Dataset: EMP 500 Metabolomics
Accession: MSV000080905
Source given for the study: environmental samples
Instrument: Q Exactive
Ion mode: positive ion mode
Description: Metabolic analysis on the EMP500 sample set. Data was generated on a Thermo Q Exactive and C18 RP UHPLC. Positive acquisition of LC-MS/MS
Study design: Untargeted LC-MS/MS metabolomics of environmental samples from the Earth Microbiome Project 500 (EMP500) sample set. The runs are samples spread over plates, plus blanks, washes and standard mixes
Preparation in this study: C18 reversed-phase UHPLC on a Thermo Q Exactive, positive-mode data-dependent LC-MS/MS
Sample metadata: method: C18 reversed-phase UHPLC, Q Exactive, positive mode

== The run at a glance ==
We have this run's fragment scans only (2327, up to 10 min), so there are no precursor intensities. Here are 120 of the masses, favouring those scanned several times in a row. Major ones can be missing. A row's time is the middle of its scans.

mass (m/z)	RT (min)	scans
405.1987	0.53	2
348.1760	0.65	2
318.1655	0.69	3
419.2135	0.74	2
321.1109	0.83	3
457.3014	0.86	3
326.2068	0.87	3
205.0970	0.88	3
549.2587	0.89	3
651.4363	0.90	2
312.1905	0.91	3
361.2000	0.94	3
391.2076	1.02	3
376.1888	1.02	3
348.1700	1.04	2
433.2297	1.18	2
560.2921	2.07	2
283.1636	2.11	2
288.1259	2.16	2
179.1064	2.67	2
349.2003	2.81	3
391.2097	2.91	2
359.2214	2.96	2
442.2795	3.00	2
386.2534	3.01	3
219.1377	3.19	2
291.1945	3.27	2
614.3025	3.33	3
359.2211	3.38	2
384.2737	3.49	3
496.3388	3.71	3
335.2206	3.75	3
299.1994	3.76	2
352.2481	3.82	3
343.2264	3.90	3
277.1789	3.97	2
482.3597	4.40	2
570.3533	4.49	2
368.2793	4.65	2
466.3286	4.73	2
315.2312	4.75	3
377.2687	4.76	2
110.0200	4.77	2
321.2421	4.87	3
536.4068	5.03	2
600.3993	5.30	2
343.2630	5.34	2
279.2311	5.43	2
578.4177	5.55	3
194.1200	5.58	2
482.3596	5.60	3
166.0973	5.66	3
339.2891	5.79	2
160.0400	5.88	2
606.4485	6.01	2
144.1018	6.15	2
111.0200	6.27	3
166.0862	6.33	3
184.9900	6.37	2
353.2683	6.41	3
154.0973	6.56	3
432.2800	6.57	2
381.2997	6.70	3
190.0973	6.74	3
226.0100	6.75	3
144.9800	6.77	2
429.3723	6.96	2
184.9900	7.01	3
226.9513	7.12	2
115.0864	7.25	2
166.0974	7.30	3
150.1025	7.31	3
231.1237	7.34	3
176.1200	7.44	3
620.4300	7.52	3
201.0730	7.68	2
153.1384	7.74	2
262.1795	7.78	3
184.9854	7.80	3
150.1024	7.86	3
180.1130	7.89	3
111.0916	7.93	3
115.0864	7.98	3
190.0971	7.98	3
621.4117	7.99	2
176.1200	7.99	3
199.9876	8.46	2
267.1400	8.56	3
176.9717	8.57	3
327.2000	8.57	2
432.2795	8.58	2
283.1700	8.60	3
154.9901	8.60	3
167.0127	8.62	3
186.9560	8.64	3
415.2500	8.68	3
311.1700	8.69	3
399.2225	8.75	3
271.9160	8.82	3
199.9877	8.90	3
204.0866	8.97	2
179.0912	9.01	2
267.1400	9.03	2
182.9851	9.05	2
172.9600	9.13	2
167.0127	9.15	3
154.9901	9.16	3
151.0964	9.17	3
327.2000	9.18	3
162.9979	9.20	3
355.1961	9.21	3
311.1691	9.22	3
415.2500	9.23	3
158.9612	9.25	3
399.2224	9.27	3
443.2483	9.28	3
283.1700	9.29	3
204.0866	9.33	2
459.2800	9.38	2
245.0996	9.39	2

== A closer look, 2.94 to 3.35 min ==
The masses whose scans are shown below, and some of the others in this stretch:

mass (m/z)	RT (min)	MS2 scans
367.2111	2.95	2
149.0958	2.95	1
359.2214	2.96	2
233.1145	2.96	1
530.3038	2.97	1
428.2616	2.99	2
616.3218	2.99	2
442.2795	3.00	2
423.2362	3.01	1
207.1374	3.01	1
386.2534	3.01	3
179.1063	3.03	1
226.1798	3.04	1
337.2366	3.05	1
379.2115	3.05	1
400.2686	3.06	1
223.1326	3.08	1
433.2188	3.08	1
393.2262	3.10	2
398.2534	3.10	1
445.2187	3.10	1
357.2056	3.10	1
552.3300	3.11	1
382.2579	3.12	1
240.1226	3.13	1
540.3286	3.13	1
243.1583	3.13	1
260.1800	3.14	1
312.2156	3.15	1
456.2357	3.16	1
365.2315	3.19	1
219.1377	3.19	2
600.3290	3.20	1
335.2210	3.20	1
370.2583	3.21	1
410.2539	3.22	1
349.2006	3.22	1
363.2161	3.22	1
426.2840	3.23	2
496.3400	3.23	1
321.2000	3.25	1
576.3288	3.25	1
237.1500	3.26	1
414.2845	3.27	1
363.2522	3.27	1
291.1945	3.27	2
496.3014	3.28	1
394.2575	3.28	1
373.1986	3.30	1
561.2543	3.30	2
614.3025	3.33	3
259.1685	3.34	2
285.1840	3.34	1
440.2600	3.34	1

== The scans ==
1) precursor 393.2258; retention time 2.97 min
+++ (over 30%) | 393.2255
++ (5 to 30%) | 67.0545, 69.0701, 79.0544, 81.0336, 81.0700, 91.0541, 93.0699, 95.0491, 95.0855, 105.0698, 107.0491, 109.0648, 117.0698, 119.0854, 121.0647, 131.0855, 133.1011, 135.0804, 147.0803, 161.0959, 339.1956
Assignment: Ion formula C22H33O6+; adduct and structure open.
Fragment ions:
- 67.0545: C5H7+
- 69.0701: C5H9+
- 79.0544: C6H7+
- 81.0336: C5H5O+
- 81.0700: C6H9+
- 91.0541: C7H7+
- 93.0699: C7H9+
- 95.0491: C6H7O+
- 95.0855: C7H11+
- 105.0698: C8H9+
- 107.0491: C7H7O+
- 109.0648: C7H9O+
- 117.0698: C9H9+
- 119.0854: C9H11+
- 121.0647: C8H9O+
- 131.0855: C10H11+
- 133.1011: C10H13+
- 135.0804: C9H11O+
- 147.0803: C10H11O+
- 161.0959: C11H13O+
- 339.1956: C22H27O3+ loss of 3 H2O
- 393.2255: C22H33O6+ (precursor)

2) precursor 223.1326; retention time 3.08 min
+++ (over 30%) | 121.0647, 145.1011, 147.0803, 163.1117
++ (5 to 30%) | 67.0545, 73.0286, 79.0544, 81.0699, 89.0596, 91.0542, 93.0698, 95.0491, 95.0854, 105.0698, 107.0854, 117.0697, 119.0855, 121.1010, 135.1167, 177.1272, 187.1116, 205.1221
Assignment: Ion formula C13H19O3+; adduct and structure open.
Fragment ions:
- 67.0545: C5H7+ loss of C8H12O3
- 73.0286: C3H5O2+ loss of C10H14O
- 79.0544: C6H7+ loss of C7H12O3
- 81.0699: C6H9+ loss of C7H10O3
- 91.0542: C7H7+ loss of C6H12O3
- 93.0698: C7H9+ loss of C6H10O3
- 95.0491: C6H7O+ loss of C7H12O2
- 95.0854: C7H11+ loss of C6H8O3
- 105.0698: C8H9+ loss of C5H10O3
- 107.0854: C8H11+ loss of C5H8O3
- 117.0697: C9H9+ loss of C4H10O3
- 119.0855: C9H11+ loss of C4H8O3
- 121.0647: C8H9O+ loss of C5H10O2
- 121.1010: C9H13+ loss of C4H6O3
- 135.1167: C10H15+ loss of C3H4O3
- 145.1011: C11H13+ loss of C2H6O3
- 147.0803: C10H11O+ loss of C3H8O2
- 163.1117: C11H15O+ loss of C2H4O2
- 177.1272: C12H17O+ loss of CH2O2
- 187.1116: C13H15O+ loss of 2 H2O
- 205.1221: C13H17O2+ loss of H2O

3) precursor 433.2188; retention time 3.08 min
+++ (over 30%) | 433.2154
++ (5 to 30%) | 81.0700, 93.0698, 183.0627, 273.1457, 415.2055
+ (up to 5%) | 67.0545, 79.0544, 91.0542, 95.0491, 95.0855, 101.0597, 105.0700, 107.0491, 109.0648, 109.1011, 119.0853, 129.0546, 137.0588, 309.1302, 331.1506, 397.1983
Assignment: Precursor loses 2 H2O to 397.1983. Small ions: 129.0546 C6H9O3+, 119.0853 C9H11+, 109.1011 C8H13+, 109.0648 C7H9O+, 107.0491 C7H7O+, 105.0700 C8H9+, 101.0597 C5H9O2+, 95.0855 C7H11+, 93.0698 C7H9+, 91.0542 C7H7+, 81.0700 C6H9+, 79.0544 C6H7+, 67.0545 C5H7+.

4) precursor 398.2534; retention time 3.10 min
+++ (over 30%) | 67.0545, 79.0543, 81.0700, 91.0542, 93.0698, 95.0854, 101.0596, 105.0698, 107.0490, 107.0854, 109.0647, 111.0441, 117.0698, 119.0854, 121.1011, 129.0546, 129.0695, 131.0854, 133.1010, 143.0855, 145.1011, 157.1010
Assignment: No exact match. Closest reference: 7-hydroxy-1,4a-dimethyl-9-oxo-7-propan-2-yl-2,3,4,4b,5,6,10,10a-octahydrophenanthrene-1-carboxylic acid, CC(C)C1(O)C=C2C(=O)CC3C(C)(C(=O)O)CCCC3(C)C2CC1 ([M+NH4]+ 352.2482), shifted by +46.0055 (+CH2O2). So [M+NH4]+ of C21H32O6. The formula is firmer than the structure.
Fragment ions:
- 67.0545: C5H7+
- 79.0543: C6H7+
- 81.0700: C6H9+
- 91.0542: C7H7+
- 93.0698: C7H9+
- 95.0854: C7H11+
- 101.0596: C5H9O2+
- 105.0698: C8H9+
- 107.0854: C8H11+
- 109.0647: C7H9O+
- 111.0441: C6H7O2+
- 117.0698: C9H9+
- 119.0854: C9H11+
- 121.1011: C9H13+
- 129.0695: C10H9+
- 131.0854: C10H11+
- 133.1010: C10H13+
- 143.0855: C11H11+
- 145.1011: C11H13+
- 157.1010: C12H13+

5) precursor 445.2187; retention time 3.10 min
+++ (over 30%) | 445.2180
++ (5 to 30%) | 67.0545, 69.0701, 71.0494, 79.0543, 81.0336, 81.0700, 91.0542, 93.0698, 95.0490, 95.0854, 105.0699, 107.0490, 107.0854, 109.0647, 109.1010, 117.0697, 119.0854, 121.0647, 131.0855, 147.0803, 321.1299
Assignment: Small ions: 131.0855 C10H11+, 119.0854 C9H11+, 117.0697 C9H9+, 109.1010 C8H13+, 109.0647 C7H9O+, 107.0854 C8H11+, 105.0699 C8H9+, 95.0854 C7H11+, 93.0698 C7H9+, 91.0542 C7H7+, 81.0700 C6H9+, 81.0336 C5H5O+, 79.0543 C6H7+, 71.0494 C4H7O+, 69.0701 C5H9+, 67.0545 C5H7+. Possible markers: 91.0542 (benzyl or tropylium). Formula candidates: C20H33N2O9+, score 0.09.

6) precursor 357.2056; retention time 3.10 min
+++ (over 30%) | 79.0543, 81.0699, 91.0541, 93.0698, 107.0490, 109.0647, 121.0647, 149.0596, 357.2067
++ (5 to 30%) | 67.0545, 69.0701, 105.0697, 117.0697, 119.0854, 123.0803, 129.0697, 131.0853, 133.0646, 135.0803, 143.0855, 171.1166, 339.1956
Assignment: Ion formula C22H29O4+; adduct and structure open.
Fragment ions:
- 67.0545: C5H7+
- 69.0701: C5H9+
- 79.0543: C6H7+
- 81.0699: C6H9+
- 91.0541: C7H7+
- 93.0698: C7H9+
- 105.0697: C8H9+
- 107.0490: C7H7O+
- 109.0647: C7H9O+
- 117.0697: C9H9+
- 119.0854: C9H11+
- 121.0647: C8H9O+
- 123.0803: C8H11O+
- 129.0697: C10H9+
- 131.0853: C10H11+
- 133.0646: C9H9O+
- 135.0803: C9H11O+
- 143.0855: C11H11+
- 149.0596: C9H9O2+
- 171.1166: C13H15+ loss of C9H14O4
- 339.1956: C22H27O3+ loss of H2O
- 357.2067: C22H29O4+ (precursor)

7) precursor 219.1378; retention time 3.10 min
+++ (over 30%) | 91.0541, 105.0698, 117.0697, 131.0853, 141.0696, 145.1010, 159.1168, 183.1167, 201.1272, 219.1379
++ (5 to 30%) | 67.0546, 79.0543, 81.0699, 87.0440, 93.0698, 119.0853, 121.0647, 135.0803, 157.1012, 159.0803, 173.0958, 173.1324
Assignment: Ion formula C14H19O2+; adduct and structure open.
Fragment ions:
- 67.0546: C5H7+ loss of C9H12O2
- 79.0543: C6H7+ loss of C8H12O2
- 81.0699: C6H9+ loss of C8H10O2
- 87.0440: C4H7O2+ loss of C10H12
- 91.0541: C7H7+ loss of C7H12O2
- 93.0698: C7H9+ loss of C7H10O2
- 105.0698: C8H9+ loss of C6H10O2
- 117.0697: C9H9+ loss of C5H10O2
- 119.0853: C9H11+ loss of C5H8O2
- 121.0647: C8H9O+ loss of C6H10O
- 131.0853: C10H11+ loss of C4H8O2
- 135.0803: C9H11O+ loss of C5H8O
- 141.0696: C11H9+
- 145.1010: C11H13+ loss of C3H6O2
- 157.1012: C12H13+ loss of C2H6O2
- 159.0803: C11H11O+ loss of C3H8O
- 159.1168: C12H15+ loss of C2H4O2
- 173.0958: C12H13O+ loss of C2H6O
- 173.1324: C13H17+ loss of CH2O2
- 183.1167: C14H15+ loss of 2 H2O
- 201.1272: C14H17O+ loss of H2O
- 219.1379: C14H19O2+ (precursor)

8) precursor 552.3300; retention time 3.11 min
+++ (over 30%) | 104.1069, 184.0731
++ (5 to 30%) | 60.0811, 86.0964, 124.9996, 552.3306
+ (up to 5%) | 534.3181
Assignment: Tentatively the lipid LPC 18:2;O2 (C26H50NO9P, [M+H]+).
Fragment ions:
- 60.0811: C3H10N+
- 86.0964: C5H12N+
- 104.1069: C5H14NO+
- 124.9996: C2H6O4P+
- 184.0731: C5H15NO4P+
- 534.3181: C26H49NO8P+ loss of H2O
- 552.3306: C26H51NO9P+ (precursor)

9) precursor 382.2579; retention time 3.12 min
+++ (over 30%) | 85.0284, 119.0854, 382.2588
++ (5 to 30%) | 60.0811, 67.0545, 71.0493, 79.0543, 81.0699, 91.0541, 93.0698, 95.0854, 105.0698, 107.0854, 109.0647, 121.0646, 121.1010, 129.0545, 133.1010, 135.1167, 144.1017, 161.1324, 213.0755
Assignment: Level 3: CAR 14:3;O | C21H35NO5 | [M+H]+. The places of the oxygens and of any double bond are not determined.
Fragment ions:
- 60.0811: C3H10N+
- 67.0545: C5H7+
- 71.0493: C4H7O+
- 79.0543: C6H7+
- 81.0699: C6H9+
- 85.0284: C4H5O2+
- 91.0541: C7H7+
- 93.0698: C7H9+
- 95.0854: C7H11+
- 105.0698: C8H9+
- 107.0854: C8H11+
- 109.0647: C7H9O+
- 119.0854: C9H11+
- 121.0646: C8H9O+
- 121.1010: C9H13+
- 129.0545: C6H9O3+
- 133.1010: C10H13+
- 135.1167: C10H15+
- 144.1017: C7H14NO2+
- 161.1324: C12H17+
- 213.0755: C10H13O5+ loss of C11H23N
- 382.2588: C21H36NO5+ (precursor)

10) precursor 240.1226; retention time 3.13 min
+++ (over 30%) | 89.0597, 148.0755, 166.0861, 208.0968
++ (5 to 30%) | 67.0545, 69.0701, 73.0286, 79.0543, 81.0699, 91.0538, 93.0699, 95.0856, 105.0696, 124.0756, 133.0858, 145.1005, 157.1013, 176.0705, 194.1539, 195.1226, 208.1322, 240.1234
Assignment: Likely formula C12H17NO4 ([M+H]+, ion C12H18NO4+).
Fragment ions:
- 67.0545: C5H7+ loss of C7H11NO4
- 69.0701: C5H9+ loss of C7H9NO4
- 73.0286: C3H5O2+ loss of C9H13NO2
- 79.0543: C6H7+ loss of C6H11NO4
- 81.0699: C6H9+ loss of C6H9NO4
- 89.0597: C4H9O2+ loss of C8H9NO2
- 91.0538: C7H7+ loss of C5H11NO4
- 93.0699: C7H9+ loss of C5H9NO4
- 95.0856: C7H11+ loss of C5H7NO4
- 105.0696: C8H9+ loss of C4H9NO4
- 124.0756: C7H10NO+ loss of C5H8O3
- 133.0858: C6H13O3+ loss of C6H5NO
- 145.1005: C11H13+ loss of CH5NO4
- 148.0755: C9H10NO+ loss of C3H8O3
- 166.0861: C9H12NO2+ loss of C3H6O2
- 176.0705: C10H10NO2+
- 208.0968: C11H14NO3+ loss of CH4O
- 240.1234: C12H18NO4+ (precursor)

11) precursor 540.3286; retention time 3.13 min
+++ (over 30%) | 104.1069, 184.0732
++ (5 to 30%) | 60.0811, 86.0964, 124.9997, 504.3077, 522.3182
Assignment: Likely formula C25H50NO9P ([M+H]+, ion C25H51NO9P+). Likely class: Glycerophospholipids.
Fragment ions:
- 60.0811: C3H10N+
- 86.0964: C5H12N+
- 104.1069: C5H14NO+
- 124.9997: C2H6O4P+
- 184.0732: C5H15NO4P+
- 504.3077: C25H47NO7P+ loss of 2 H2O
- 522.3182: C25H49NO8P+ loss of H2O

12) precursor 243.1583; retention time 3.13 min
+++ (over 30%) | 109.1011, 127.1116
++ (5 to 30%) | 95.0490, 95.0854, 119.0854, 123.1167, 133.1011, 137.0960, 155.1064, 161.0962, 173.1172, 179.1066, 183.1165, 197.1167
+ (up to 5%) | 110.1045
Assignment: Likely formula C13H22O4 ([M+H]+, ion C13H23O4+).
Fragment ions:
- 95.0490: C6H7O+ loss of C7H16O3
- 95.0854: C7H11+ loss of C6H12O4
- 109.1011: C8H13+ loss of C5H10O4
- 119.0854: C9H11+
- 123.1167: C9H15+ loss of C4H8O4
- 127.1116: C8H15O+ loss of C5H8O3
- 133.1011: C10H13+
- 137.0960: C9H13O+ loss of C4H10O3
- 155.1064: C9H15O2+ loss of C4H8O2
- 161.0962: C11H13O+
- 173.1172: C9H17O3+ loss of C4H6O
- 179.1066: C11H15O2+
- 197.1167: C11H17O3+ loss of C2H6O
Possible structures for C13H22O4 [M+H]+ (probability):
- 5% CCOC(=O)CC12OC(CCC1C)C(C)(C)O2
- 3% ethyl 3-methyl-2-(6-oxoheptyl)oxirane-2-carboxylate, CCOC(=O)C1(CCCCCC(C)=O)OC1C
- 92% other

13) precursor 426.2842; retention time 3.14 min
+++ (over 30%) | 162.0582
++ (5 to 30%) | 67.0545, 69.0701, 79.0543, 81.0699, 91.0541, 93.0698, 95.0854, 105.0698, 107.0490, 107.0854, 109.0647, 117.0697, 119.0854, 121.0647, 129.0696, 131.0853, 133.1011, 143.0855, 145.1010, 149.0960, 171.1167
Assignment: Likely formula C23H36O6 ([M+NH4]+, ion C23H40NO6+). Some main peaks are unassigned, so the spectrum may be mixed.

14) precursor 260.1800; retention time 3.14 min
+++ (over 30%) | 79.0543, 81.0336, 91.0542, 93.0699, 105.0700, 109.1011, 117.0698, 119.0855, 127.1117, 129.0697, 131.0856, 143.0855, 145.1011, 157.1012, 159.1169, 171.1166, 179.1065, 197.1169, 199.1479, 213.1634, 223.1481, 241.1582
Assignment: Small ions: 127.1117 C8H15O+, 109.1011 C8H13+.

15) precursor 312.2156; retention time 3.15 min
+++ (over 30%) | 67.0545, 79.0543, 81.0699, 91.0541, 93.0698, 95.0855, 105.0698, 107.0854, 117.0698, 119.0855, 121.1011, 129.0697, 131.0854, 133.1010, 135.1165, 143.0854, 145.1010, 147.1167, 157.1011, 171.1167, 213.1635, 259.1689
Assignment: Likely formula C17H26O4 ([M+NH4]+, ion C17H30NO4+).
Fragment ions:
- 67.0545: C5H7+
- 79.0543: C6H7+
- 81.0699: C6H9+
- 91.0541: C7H7+
- 93.0698: C7H9+
- 95.0855: C7H11+
- 105.0698: C8H9+
- 107.0854: C8H11+
- 117.0698: C9H9+
- 119.0855: C9H11+ loss of C8H19NO4
- 121.1011: C9H13+ loss of C8H17NO4
- 129.0697: C10H9+
- 131.0854: C10H11+
- 133.1010: C10H13+ loss of C7H17NO4
- 135.1165: C10H15+ loss of C7H15NO4
- 143.0854: C11H11+
- 145.1010: C11H13+
- 147.1167: C11H15+ loss of C6H15NO4
- 157.1011: C12H13+
- 171.1167: C13H15+
- 213.1635: C16H21+
- 259.1689: C17H23O2+ loss of 2 H2O + NH3
Possible structures for C17H26O4 [M+NH4]+ (probability):
- 18% CCCC(O)C=CC1CCC(O)C1CC#CCCC(=O)O
- 9% CCC(O)C=CC1CCC(O)C1CC#CCCCC(=O)O
- 73% other

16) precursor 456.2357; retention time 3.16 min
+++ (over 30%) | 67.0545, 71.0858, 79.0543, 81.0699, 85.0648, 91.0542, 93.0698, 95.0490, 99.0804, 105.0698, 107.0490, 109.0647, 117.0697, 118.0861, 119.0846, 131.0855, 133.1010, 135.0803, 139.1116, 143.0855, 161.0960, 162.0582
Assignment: Small ions: 143.0855 C11H11+, 133.1010 C10H13+, 131.0855 C10H11+, 119.0846 C9H11+, 118.0861 C5H12NO2+, 117.0697 C9H9+, 105.0698 C8H9+, 93.0698 C7H9+, 91.0542 C7H7+, 85.0648 C5H9O+, 81.0699 C6H9+, 79.0543 C6H7+, 71.0858 C5H11+, 67.0545 C5H7+. Possible markers: 91.0542 (benzyl or tropylium). Formula candidates: C26H34NO6+, score 0.21. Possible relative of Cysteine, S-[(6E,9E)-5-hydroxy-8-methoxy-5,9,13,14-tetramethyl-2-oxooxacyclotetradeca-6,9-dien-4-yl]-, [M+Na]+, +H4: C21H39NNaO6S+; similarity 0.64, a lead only.

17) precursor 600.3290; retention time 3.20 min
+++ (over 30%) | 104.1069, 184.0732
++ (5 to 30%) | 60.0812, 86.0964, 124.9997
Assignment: Likely formula C30H50NO9P ([M+H]+, ion C30H51NO9P+).
Fragment ions:
- 60.0812: C3H10N+
- 86.0964: C5H12N+
- 104.1069: C5H14NO+
- 124.9997: C2H6O4P+
- 184.0732: C5H15NO4P+

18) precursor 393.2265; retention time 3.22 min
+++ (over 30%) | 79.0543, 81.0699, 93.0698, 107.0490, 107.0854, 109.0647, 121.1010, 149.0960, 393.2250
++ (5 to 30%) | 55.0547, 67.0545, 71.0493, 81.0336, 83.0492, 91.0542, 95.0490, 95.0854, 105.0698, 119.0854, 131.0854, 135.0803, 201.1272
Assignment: Level 3: related to the [M+H]+ ion of 4-acetyloxy-8-(3-oxo-2-pent-2-enylcyclopenten-1-yl)octanoic acid, CCC=CCC1=C(CCCCC(CCC(=O)O)OC(C)=O)CCC1=O, with +C2H2O (+42.0106 Da). Formula C22H32O6, [M+H]+. Treat the relationship as a lead only.
Fragment ions:
- 55.0547: C4H7+
- 67.0545: C5H7+
- 71.0493: C4H7O+
- 79.0543: C6H7+
- 81.0699: C6H9+
- 83.0492: C5H7O+
- 91.0542: C7H7+
- 93.0698: C7H9+
- 95.0490: C6H7O+
- 95.0854: C7H11+
- 105.0698: C8H9+
- 107.0490: C7H7O+
- 107.0854: C8H11+
- 109.0647: C7H9O+
- 119.0854: C9H11+
- 121.1010: C9H13+
- 131.0854: C10H11+
- 135.0803: C9H11O+
- 149.0960: C10H13O+
- 201.1272: C14H17O+ loss of C8H16O5
- 393.2250: C22H33O6+ (precursor)

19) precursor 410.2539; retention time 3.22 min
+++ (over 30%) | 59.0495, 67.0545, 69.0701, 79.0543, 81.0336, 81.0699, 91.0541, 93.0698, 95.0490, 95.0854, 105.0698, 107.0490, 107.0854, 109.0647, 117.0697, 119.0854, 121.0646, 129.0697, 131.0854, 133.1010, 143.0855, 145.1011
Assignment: Likely formula C22H32O6 ([M+NH4]+, ion C22H36NO6+).
Fragment ions:
- 59.0495: C3H7O+
- 67.0545: C5H7+
- 69.0701: C5H9+
- 79.0543: C6H7+
- 81.0336: C5H5O+
- 81.0699: C6H9+
- 91.0541: C7H7+
- 93.0698: C7H9+
- 95.0490: C6H7O+
- 95.0854: C7H11+
- 105.0698: C8H9+
- 107.0490: C7H7O+
- 107.0854: C8H11+
- 109.0647: C7H9O+
- 117.0697: C9H9+
- 119.0854: C9H11+
- 121.0646: C8H9O+
- 129.0697: C10H9+
- 131.0854: C10H11+
- 133.1010: C10H13+
- 143.0855: C11H11+
- 145.1011: C11H13+

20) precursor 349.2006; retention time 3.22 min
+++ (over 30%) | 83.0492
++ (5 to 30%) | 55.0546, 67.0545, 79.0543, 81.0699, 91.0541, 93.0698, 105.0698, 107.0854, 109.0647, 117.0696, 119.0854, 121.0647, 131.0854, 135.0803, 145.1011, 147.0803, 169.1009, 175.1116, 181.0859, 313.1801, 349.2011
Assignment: Ion formula C20H29O5+; adduct and structure open.
Fragment ions:
- 55.0546: C4H7+
- 67.0545: C5H7+
- 79.0543: C6H7+
- 81.0699: C6H9+
- 83.0492: C5H7O+
- 91.0541: C7H7+
- 93.0698: C7H9+
- 105.0698: C8H9+
- 107.0854: C8H11+
- 109.0647: C7H9O+
- 117.0696: C9H9+
- 119.0854: C9H11+
- 121.0647: C8H9O+
- 131.0854: C10H11+
- 135.0803: C9H11O+
- 145.1011: C11H13+
- 147.0803: C10H11O+
- 169.1009: C13H13+ loss of C7H16O5
- 175.1116: C12H15O+ loss of C8H14O4
- 181.0859: C10H13O3+ loss of C10H16O2
- 313.1801: C20H25O3+ loss of 2 H2O
- 349.2011: C20H29O5+ (precursor)

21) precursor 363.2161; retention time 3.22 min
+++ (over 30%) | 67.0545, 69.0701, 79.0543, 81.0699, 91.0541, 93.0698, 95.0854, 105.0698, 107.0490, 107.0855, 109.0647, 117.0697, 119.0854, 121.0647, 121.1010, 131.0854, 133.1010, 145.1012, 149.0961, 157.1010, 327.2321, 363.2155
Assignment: Likely formula C21H30O5 ([M+H]+, ion C21H31O5+).
Fragment ions:
- 67.0545: C5H7+
- 69.0701: C5H9+
- 79.0543: C6H7+
- 81.0699: C6H9+
- 91.0541: C7H7+
- 93.0698: C7H9+
- 95.0854: C7H11+
- 105.0698: C8H9+
- 107.0490: C7H7O+
- 107.0855: C8H11+
- 109.0647: C7H9O+
- 117.0697: C9H9+
- 119.0854: C9H11+
- 121.0647: C8H9O+
- 121.1010: C9H13+
- 131.0854: C10H11+
- 133.1010: C10H13+
- 145.1012: C11H13+
- 149.0961: C10H13O+
- 157.1010: C12H13+
- 363.2155: C21H31O5+ (precursor)

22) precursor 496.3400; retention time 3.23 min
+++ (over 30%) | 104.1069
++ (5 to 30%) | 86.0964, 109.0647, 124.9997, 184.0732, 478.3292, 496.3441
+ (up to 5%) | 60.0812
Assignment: Level 3: C24H50NO7P | [M+H]+ | LPC 16:0 or isomer.
Fragment ions:
- 60.0812: C3H10N+
- 86.0964: C5H12N+
- 104.1069: C5H14NO+
- 124.9997: C2H6O4P+
- 184.0732: C5H15NO4P+
- 478.3292: C24H49NO6P+ loss of H2O
- 496.3441: C24H51NO7P+ (precursor)

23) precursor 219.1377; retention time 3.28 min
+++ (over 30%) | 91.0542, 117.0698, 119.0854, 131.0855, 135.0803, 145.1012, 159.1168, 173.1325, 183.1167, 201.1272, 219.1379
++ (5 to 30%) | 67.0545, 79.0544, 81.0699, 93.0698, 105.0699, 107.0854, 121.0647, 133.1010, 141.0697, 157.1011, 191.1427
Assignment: Ion formula C14H19O2+; adduct and structure open.
Fragment ions:
- 67.0545: C5H7+ loss of C9H12O2
- 79.0544: C6H7+ loss of C8H12O2
- 81.0699: C6H9+ loss of C8H10O2
- 91.0542: C7H7+ loss of C7H12O2
- 93.0698: C7H9+ loss of C7H10O2
- 105.0699: C8H9+ loss of C6H10O2
- 107.0854: C8H11+ loss of C6H8O2
- 117.0698: C9H9+ loss of C5H10O2
- 119.0854: C9H11+ loss of C5H8O2
- 121.0647: C8H9O+ loss of C6H10O
- 131.0855: C10H11+ loss of C4H8O2
- 133.1010: C10H13+ loss of C4H6O2
- 135.0803: C9H11O+ loss of C5H8O
- 141.0697: C11H9+
- 145.1012: C11H13+ loss of C3H6O2
- 157.1011: C12H13+ loss of C2H6O2
- 159.1168: C12H15+ loss of C2H4O2
- 173.1325: C13H17+ loss of CH2O2
- 183.1167: C14H15+ loss of 2 H2O
- 191.1427: C13H19O+ loss of CO
- 201.1272: C14H17O+ loss of H2O
- 219.1379: C14H19O2+ (precursor)

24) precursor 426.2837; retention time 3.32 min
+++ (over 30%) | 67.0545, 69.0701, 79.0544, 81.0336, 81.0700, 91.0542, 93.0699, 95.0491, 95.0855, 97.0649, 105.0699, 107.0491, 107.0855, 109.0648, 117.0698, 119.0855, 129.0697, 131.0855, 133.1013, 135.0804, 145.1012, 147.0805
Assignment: Likely formula C23H36O6 ([M+NH4]+, ion C23H40NO6+).
Fragment ions:
- 67.0545: C5H7+
- 69.0701: C5H9+
- 79.0544: C6H7+
- 81.0336: C5H5O+
- 81.0700: C6H9+
- 91.0542: C7H7+
- 93.0699: C7H9+
- 95.0491: C6H7O+
- 95.0855: C7H11+
- 97.0649: C6H9O+
- 105.0699: C8H9+
- 107.0491: C7H7O+
- 107.0855: C8H11+
- 109.0648: C7H9O+
- 117.0698: C9H9+
- 119.0855: C9H11+
- 129.0697: C10H9+
- 131.0855: C10H11+
- 133.1013: C10H13+
- 135.0804: C9H11O+
- 145.1012: C11H13+
- 147.0805: C10H11O+
Possible structures for C23H36O6 [M+NH4]+ (probability):
- 10% CCC=CCC=CCC(O)C1CC(O)C(C=CC(O)CC=CCCC(=O)OC)O1
- 90% other

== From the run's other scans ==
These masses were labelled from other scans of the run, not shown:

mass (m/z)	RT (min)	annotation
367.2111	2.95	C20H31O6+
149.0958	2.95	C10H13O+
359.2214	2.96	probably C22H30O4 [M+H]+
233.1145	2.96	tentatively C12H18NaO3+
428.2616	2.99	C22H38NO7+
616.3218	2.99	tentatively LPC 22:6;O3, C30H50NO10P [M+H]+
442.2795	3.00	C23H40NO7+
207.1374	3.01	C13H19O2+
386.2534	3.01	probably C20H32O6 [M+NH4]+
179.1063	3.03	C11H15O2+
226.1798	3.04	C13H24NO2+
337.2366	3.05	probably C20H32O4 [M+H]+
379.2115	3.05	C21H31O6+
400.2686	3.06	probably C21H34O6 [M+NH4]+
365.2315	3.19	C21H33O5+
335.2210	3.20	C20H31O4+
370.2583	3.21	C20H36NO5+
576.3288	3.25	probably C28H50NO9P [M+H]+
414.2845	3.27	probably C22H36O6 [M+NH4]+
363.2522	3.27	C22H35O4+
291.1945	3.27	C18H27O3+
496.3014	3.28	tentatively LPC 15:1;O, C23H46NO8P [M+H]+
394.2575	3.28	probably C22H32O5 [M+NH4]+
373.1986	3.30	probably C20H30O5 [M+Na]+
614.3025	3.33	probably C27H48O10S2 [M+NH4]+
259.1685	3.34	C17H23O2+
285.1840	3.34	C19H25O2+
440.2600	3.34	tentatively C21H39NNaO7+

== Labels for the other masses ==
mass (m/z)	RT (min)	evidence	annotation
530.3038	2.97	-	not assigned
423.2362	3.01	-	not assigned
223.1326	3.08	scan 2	C13H19O3+
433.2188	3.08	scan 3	not assigned
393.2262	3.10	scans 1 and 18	probably C22H32O6 [M+H]+
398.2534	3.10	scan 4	probably C21H32O6 [M+NH4]+
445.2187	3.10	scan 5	not assigned
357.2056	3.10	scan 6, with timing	probably [M+H-2H2O]+ of the molecule that gives 393.2262 (C22H32O6)
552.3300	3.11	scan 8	tentatively LPC 18:2;O2, C26H50NO9P [M+H]+
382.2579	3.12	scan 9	CAR 14:3;O, C21H35NO5 [M+H]+
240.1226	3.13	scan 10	probably C12H17NO4 [M+H]+
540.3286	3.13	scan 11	probably C25H50NO9P [M+H]+
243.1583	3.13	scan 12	probably C13H22O4 [M+H]+
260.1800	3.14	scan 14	not assigned
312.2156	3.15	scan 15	probably C17H26O4 [M+NH4]+
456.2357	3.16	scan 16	not assigned
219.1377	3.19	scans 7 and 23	C14H19O2+
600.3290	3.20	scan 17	probably C30H50NO9P [M+H]+
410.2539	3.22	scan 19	probably C22H32O6 [M+NH4]+
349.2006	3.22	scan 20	C20H29O5+
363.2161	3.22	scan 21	probably C21H30O5 [M+H]+
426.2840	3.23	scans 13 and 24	probably C23H36O6 [M+NH4]+ (the spectrum may be mixed)
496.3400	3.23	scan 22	tentatively LPC 16:0 or an isomer, C24H50NO7P [M+H]+
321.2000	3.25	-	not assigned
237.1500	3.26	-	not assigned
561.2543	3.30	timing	probably [M+H-2H2O]+ of the molecule that gives 614.3025 (C27H48O10S2)

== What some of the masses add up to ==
- At 3.10 min, 2 masses probably come from one molecule, C22H32O6: 393.2262 [M+H]+ and 357.2056 [M+H-2H2O]+.
- At 3.33 min, 2 masses probably come from one molecule, C27H48O10S2: 614.3025 [M+NH4]+ and 561.2543 [M+H-2H2O]+.